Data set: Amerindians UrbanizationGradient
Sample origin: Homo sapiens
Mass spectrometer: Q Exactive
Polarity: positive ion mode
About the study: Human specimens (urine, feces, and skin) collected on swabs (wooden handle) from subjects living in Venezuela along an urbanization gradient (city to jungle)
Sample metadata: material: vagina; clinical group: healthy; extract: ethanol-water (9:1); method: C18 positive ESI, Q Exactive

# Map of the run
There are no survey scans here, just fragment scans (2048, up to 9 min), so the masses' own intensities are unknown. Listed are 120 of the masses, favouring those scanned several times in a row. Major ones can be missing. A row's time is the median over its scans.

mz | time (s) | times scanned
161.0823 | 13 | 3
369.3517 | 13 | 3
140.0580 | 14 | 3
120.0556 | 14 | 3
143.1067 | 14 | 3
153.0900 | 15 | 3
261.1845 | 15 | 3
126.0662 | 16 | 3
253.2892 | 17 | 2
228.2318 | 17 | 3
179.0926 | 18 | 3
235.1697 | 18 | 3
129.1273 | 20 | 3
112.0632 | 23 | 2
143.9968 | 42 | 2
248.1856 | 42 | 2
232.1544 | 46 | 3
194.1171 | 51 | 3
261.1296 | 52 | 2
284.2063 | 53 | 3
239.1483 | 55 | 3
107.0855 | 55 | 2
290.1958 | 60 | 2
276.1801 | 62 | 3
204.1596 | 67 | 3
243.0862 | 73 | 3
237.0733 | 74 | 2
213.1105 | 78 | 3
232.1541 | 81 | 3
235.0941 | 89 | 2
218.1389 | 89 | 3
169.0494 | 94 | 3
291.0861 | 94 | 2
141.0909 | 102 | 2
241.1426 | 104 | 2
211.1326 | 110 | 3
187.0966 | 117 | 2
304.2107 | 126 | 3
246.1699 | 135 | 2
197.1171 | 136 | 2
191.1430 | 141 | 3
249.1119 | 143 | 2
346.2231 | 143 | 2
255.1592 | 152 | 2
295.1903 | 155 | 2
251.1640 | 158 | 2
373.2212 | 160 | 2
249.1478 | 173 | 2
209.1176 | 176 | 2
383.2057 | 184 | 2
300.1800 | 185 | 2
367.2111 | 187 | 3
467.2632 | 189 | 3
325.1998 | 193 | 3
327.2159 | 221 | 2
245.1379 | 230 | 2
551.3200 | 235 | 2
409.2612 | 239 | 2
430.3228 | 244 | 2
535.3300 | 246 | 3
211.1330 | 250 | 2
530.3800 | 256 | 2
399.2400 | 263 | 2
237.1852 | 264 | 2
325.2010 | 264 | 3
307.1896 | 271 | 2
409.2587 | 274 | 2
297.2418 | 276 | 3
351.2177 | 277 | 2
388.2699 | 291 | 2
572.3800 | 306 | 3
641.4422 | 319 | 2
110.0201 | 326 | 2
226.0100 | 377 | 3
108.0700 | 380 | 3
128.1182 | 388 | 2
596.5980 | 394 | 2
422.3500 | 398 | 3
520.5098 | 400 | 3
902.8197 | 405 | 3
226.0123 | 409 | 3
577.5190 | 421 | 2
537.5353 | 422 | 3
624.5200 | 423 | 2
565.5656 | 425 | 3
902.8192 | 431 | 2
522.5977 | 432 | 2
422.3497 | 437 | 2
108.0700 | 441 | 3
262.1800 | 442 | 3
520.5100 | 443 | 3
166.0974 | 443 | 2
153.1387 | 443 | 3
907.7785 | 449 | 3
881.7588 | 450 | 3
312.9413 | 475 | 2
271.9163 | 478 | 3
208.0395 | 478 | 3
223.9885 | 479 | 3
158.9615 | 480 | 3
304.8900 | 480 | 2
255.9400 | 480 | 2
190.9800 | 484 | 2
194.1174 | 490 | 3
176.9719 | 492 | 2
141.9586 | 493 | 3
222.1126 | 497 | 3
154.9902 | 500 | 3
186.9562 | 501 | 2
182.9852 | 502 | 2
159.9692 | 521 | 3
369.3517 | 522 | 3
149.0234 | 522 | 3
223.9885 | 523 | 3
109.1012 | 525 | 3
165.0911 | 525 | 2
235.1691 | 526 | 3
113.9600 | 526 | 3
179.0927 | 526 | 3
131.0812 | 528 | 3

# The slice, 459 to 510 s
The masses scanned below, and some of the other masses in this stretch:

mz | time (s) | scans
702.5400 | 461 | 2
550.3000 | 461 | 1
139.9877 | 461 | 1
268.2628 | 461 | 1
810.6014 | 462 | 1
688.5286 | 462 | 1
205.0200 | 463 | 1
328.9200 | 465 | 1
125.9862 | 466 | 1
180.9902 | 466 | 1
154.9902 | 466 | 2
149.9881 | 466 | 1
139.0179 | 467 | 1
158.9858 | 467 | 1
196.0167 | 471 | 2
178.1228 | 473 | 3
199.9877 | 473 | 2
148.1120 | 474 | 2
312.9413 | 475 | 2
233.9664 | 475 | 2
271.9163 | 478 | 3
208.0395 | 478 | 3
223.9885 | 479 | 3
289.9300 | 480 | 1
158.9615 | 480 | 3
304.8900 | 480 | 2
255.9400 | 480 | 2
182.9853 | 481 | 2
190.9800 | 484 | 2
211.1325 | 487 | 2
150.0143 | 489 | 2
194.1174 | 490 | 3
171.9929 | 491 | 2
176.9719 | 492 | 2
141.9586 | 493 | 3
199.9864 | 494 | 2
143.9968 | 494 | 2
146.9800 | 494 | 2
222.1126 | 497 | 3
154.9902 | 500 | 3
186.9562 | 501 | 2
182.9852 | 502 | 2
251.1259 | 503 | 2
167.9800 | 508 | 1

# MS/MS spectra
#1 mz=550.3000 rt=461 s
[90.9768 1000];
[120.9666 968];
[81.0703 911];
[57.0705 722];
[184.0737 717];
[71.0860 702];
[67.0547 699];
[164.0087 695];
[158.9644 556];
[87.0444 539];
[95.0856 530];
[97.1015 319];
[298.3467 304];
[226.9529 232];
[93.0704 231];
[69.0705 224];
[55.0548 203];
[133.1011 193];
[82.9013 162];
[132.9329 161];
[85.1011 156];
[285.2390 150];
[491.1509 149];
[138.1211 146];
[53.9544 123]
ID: Fragments with one fitting formula: 97.1015 C7H13+, 95.0856 C7H11+, 93.0704 C7H9+, 87.0444 C4H7O2+, 85.1011 C6H13+, 81.0703 C6H9+, 71.0860 C5H11+, 69.0705 C5H9+, 67.0547 C5H7+, 57.0705 C4H9+, 55.0548 C4H7+. No confident formula. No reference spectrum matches.

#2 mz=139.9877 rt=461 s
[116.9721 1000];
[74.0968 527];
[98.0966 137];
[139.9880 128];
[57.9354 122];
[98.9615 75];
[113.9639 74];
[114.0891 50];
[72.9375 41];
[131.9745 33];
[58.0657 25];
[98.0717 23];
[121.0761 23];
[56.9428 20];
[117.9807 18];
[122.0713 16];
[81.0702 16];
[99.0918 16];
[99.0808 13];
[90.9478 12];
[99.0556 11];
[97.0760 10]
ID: Likely inorganic or metal-containing ion. This scan alone may not settle the call. Estimated probability 0.78.

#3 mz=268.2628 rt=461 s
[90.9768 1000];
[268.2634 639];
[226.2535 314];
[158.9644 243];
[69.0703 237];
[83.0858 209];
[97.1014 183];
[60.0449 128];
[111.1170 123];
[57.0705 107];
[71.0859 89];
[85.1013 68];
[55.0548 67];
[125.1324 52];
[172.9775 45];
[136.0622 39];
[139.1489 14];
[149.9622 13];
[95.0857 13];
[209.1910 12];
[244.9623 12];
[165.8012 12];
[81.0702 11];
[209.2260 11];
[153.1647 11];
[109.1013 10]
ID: Ion formula probably C17H34NO+. Estimated probability 0.80.
Structure candidates for C17H33NO [M+H]+, most likely first: N-[(E)-pentadec-2-enyl]acetamide, CCCCCCCCCCCCC=CCNC(C)=O, p=37% | something else, p=63%
Annotated peaks: 55.0548 C4H7+ | 57.0705 C4H9+ | 60.0449 C2H6NO+ | 69.0703 C5H9+ (C12H25NO lost) | 71.0859 C5H11+ (C12H23NO lost) | 83.0858 C6H11+ (C11H23NO lost) | 85.1013 C6H13+ (C11H21NO lost) | 97.1014 C7H13+ (C10H21NO lost) | 111.1170 C8H15+ (C9H19NO lost) | 125.1324 C9H17+ (C8H17NO lost) | 226.2535 C15H32N+ (C2H2O lost) | 268.2634 C17H34NO+ (precursor)

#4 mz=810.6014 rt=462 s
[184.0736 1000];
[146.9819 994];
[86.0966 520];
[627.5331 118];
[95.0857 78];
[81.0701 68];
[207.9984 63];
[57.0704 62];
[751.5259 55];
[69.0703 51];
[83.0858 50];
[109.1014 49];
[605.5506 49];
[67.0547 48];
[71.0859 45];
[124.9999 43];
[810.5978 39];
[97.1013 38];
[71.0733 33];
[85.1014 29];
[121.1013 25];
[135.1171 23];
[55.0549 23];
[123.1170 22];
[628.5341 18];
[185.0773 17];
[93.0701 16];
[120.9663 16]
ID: Ion C46H85NO8P+, likely [M+H]+ of C46H84NO8P; structure open. Estimated probability 0.88. Likely class: Glycerophospholipids. This scan alone may not settle the call.
Annotated peaks: 57.0704 C4H9+ | 67.0547 C5H7+ | 69.0703 C5H9+ | 71.0859 C5H11+ | 81.0701 C6H9+ | 83.0858 C6H11+ | 86.0966 C5H12N+ | 95.0857 C7H11+ | 109.1014 C8H13+ | 124.9999 C2H6O4P+ | 184.0736 C5H15NO4P+ | 605.5506 C39H73O4+ | 627.5331 C41H71O4+ (C5H14NO4P lost) | 751.5259 C43H76O8P+ (C3H9N lost) | 810.5978 C46H85NO8P+ (precursor)

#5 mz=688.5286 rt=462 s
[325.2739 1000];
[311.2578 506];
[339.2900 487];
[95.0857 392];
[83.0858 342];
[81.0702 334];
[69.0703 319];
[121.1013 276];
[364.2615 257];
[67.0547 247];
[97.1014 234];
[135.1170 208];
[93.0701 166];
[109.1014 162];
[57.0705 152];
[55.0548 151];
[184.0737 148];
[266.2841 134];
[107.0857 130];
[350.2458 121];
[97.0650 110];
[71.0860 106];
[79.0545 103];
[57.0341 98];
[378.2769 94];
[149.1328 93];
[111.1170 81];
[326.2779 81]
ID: Composition C38H75NO7P+; not identified further. Estimated probability 1.00. Likely class: Glycerophospholipids.
Annotated peaks: 55.0548 C4H7+ | 57.0341 C3H5O+ | 57.0705 C4H9+ | 67.0547 C5H7+ | 69.0703 C5H9+ | 71.0860 C5H11+ | 79.0545 C6H7+ | 81.0702 C6H9+ | 83.0858 C6H11+ | 93.0701 C7H9+ | 95.0857 C7H11+ | 97.0650 C6H9O+ | 97.1014 C7H13+ | 107.0857 C8H11+ | 109.1014 C8H13+ | 111.1170 C8H15+ | 135.1170 C10H15+ | 149.1328 C11H17+ | 184.0737 C5H15NO4P+ | 266.2841 C18H36N+ | 311.2578 C19H35O3+ | 325.2739 C20H37O3+ | 339.2900 C21H39O3+ | 350.2458 C17H37NO4P+ | 364.2615 C18H39NO4P+ | 378.2769 C19H41NO4P+

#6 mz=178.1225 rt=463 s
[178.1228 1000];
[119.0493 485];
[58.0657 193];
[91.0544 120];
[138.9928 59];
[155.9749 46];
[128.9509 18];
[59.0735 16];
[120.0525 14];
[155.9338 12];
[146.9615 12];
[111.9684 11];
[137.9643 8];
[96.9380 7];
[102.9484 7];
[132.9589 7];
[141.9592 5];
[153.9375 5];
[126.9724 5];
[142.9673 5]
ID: Ion C11H16NO+, likely [M]+ of C11H16NO; structure open. This scan alone may not settle the call. Estimated probability 0.82.
Structure candidates for C11H16NO [M]+, most likely first: (2-formylphenyl)methyl-trimethylazanium, C[N+](C)(C)Cc1ccccc1C=O, p=31% | trimethyl(phenacyl)azanium, C[N+](C)(C)CC(=O)c1ccccc1, p=12% | (3-formylphenyl)methyl-trimethylazanium, C[N+](C)(C)Cc1cccc(C=O)c1, p=11% | (4-formylphenyl)methyl-trimethylazanium, C[N+](C)(C)Cc1ccc(C=O)cc1, p=9% | something else, p=37%
Annotated peaks: 58.0657 C3H8N+ (C8H8O lost) | 91.0544 C7H7+ (C4H9NO lost) | 119.0493 C8H7O+ (C3H9N lost) | 178.1228 C11H16NO+ (precursor)

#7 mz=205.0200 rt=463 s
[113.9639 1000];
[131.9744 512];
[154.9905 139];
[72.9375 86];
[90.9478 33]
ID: Likely inorganic or metal-containing ion. Estimated probability 0.80.

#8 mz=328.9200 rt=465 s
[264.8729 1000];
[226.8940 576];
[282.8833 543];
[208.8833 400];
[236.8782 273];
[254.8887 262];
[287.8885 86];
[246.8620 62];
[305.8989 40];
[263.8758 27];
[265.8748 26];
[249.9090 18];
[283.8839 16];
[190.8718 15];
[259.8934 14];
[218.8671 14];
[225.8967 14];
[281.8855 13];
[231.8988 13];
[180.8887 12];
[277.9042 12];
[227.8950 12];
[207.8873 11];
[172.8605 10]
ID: Likely inorganic or metal-containing ion. Estimated probability 0.80.

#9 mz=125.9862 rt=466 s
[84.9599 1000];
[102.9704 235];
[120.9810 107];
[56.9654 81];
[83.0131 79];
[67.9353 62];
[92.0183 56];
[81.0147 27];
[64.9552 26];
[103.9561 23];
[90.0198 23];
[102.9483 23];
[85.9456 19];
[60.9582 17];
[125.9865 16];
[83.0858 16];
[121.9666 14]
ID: Likely calcium adduct ion: CaC3H4NO2+. Estimated probability 0.65.

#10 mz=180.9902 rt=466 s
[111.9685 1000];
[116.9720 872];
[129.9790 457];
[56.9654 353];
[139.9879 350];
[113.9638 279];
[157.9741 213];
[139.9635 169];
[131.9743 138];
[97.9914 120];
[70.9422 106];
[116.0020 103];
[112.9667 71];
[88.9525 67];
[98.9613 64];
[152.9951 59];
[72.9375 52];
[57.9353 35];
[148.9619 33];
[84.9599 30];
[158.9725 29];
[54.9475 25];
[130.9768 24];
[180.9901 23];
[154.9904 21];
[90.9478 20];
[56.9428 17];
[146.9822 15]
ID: Likely inorganic or metal-containing ion. Estimated probability 0.80.

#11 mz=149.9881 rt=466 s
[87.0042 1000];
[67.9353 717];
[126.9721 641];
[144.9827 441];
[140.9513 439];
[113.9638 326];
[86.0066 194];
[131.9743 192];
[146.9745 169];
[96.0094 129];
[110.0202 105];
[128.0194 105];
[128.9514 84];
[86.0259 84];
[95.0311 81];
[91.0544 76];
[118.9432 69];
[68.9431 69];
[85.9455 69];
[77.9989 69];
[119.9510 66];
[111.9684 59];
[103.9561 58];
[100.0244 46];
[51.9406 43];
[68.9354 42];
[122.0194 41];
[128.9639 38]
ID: Likely inorganic or metal-containing ion. Estimated probability 0.80.

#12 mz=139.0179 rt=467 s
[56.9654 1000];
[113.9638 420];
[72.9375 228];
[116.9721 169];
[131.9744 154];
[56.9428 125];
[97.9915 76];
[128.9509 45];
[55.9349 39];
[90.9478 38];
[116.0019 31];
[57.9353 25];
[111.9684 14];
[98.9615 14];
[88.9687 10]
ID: Likely inorganic or metal-containing ion. Estimated probability 0.80.

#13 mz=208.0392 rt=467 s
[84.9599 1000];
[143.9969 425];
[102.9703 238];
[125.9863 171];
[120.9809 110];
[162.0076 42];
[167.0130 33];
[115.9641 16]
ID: Likely calcium adduct ion: CaC7H10N3O2+. Estimated probability 0.80.

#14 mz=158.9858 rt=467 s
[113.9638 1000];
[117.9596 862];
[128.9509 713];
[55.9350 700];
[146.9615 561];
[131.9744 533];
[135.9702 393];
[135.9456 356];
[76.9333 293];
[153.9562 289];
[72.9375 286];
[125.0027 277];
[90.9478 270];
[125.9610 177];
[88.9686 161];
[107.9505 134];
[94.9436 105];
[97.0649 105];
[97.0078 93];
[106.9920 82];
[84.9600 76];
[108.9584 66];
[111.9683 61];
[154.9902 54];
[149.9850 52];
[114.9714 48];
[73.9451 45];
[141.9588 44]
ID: Likely inorganic or metal-containing ion. Estimated probability 0.80.

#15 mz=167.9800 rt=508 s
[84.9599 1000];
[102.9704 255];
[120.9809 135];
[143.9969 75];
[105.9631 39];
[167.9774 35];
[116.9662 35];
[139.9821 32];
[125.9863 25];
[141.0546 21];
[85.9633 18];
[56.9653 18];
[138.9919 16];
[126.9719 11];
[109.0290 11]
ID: Likely inorganic or metal-containing ion. Estimated probability 0.80.

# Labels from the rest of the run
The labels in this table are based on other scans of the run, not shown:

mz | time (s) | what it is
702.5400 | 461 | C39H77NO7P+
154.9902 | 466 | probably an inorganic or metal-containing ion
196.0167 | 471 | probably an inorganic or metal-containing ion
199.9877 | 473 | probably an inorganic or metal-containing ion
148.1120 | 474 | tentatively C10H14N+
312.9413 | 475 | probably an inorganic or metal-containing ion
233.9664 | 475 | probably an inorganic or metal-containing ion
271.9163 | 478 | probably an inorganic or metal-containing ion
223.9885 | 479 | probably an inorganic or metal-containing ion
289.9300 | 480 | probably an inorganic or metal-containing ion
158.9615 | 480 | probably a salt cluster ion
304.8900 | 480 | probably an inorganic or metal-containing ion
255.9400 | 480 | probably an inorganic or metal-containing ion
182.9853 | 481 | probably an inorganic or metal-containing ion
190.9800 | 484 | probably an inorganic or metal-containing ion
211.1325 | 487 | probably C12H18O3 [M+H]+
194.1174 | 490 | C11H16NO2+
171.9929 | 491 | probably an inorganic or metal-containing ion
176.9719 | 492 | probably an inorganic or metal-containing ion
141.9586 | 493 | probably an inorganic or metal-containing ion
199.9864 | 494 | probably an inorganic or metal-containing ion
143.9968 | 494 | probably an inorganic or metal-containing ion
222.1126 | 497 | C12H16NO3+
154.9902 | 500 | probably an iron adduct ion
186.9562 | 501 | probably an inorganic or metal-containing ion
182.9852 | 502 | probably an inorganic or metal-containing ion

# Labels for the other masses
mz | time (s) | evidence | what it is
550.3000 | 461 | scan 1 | not assigned
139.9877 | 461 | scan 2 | probably an inorganic or metal-containing ion
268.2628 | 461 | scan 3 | tentatively C17H34NO+
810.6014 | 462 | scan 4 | probably C46H84NO8P [M+H]+
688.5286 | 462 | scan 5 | C38H75NO7P+
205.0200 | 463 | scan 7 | probably an inorganic or metal-containing ion
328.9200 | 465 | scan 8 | probably an inorganic or metal-containing ion
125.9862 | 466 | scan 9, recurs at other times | probably a calcium adduct ion (perhaps background, or a peak's tail)
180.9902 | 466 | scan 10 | probably an inorganic or metal-containing ion
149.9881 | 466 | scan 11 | probably an inorganic or metal-containing ion
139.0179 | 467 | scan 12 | probably an inorganic or metal-containing ion
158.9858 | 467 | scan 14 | probably an inorganic or metal-containing ion
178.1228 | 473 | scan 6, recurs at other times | probably C11H16NO [M]+ (perhaps background, or a peak's tail)
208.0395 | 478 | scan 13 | probably a calcium adduct ion
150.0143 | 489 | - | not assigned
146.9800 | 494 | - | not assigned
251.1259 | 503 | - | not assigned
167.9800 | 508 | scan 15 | probably an inorganic or metal-containing ion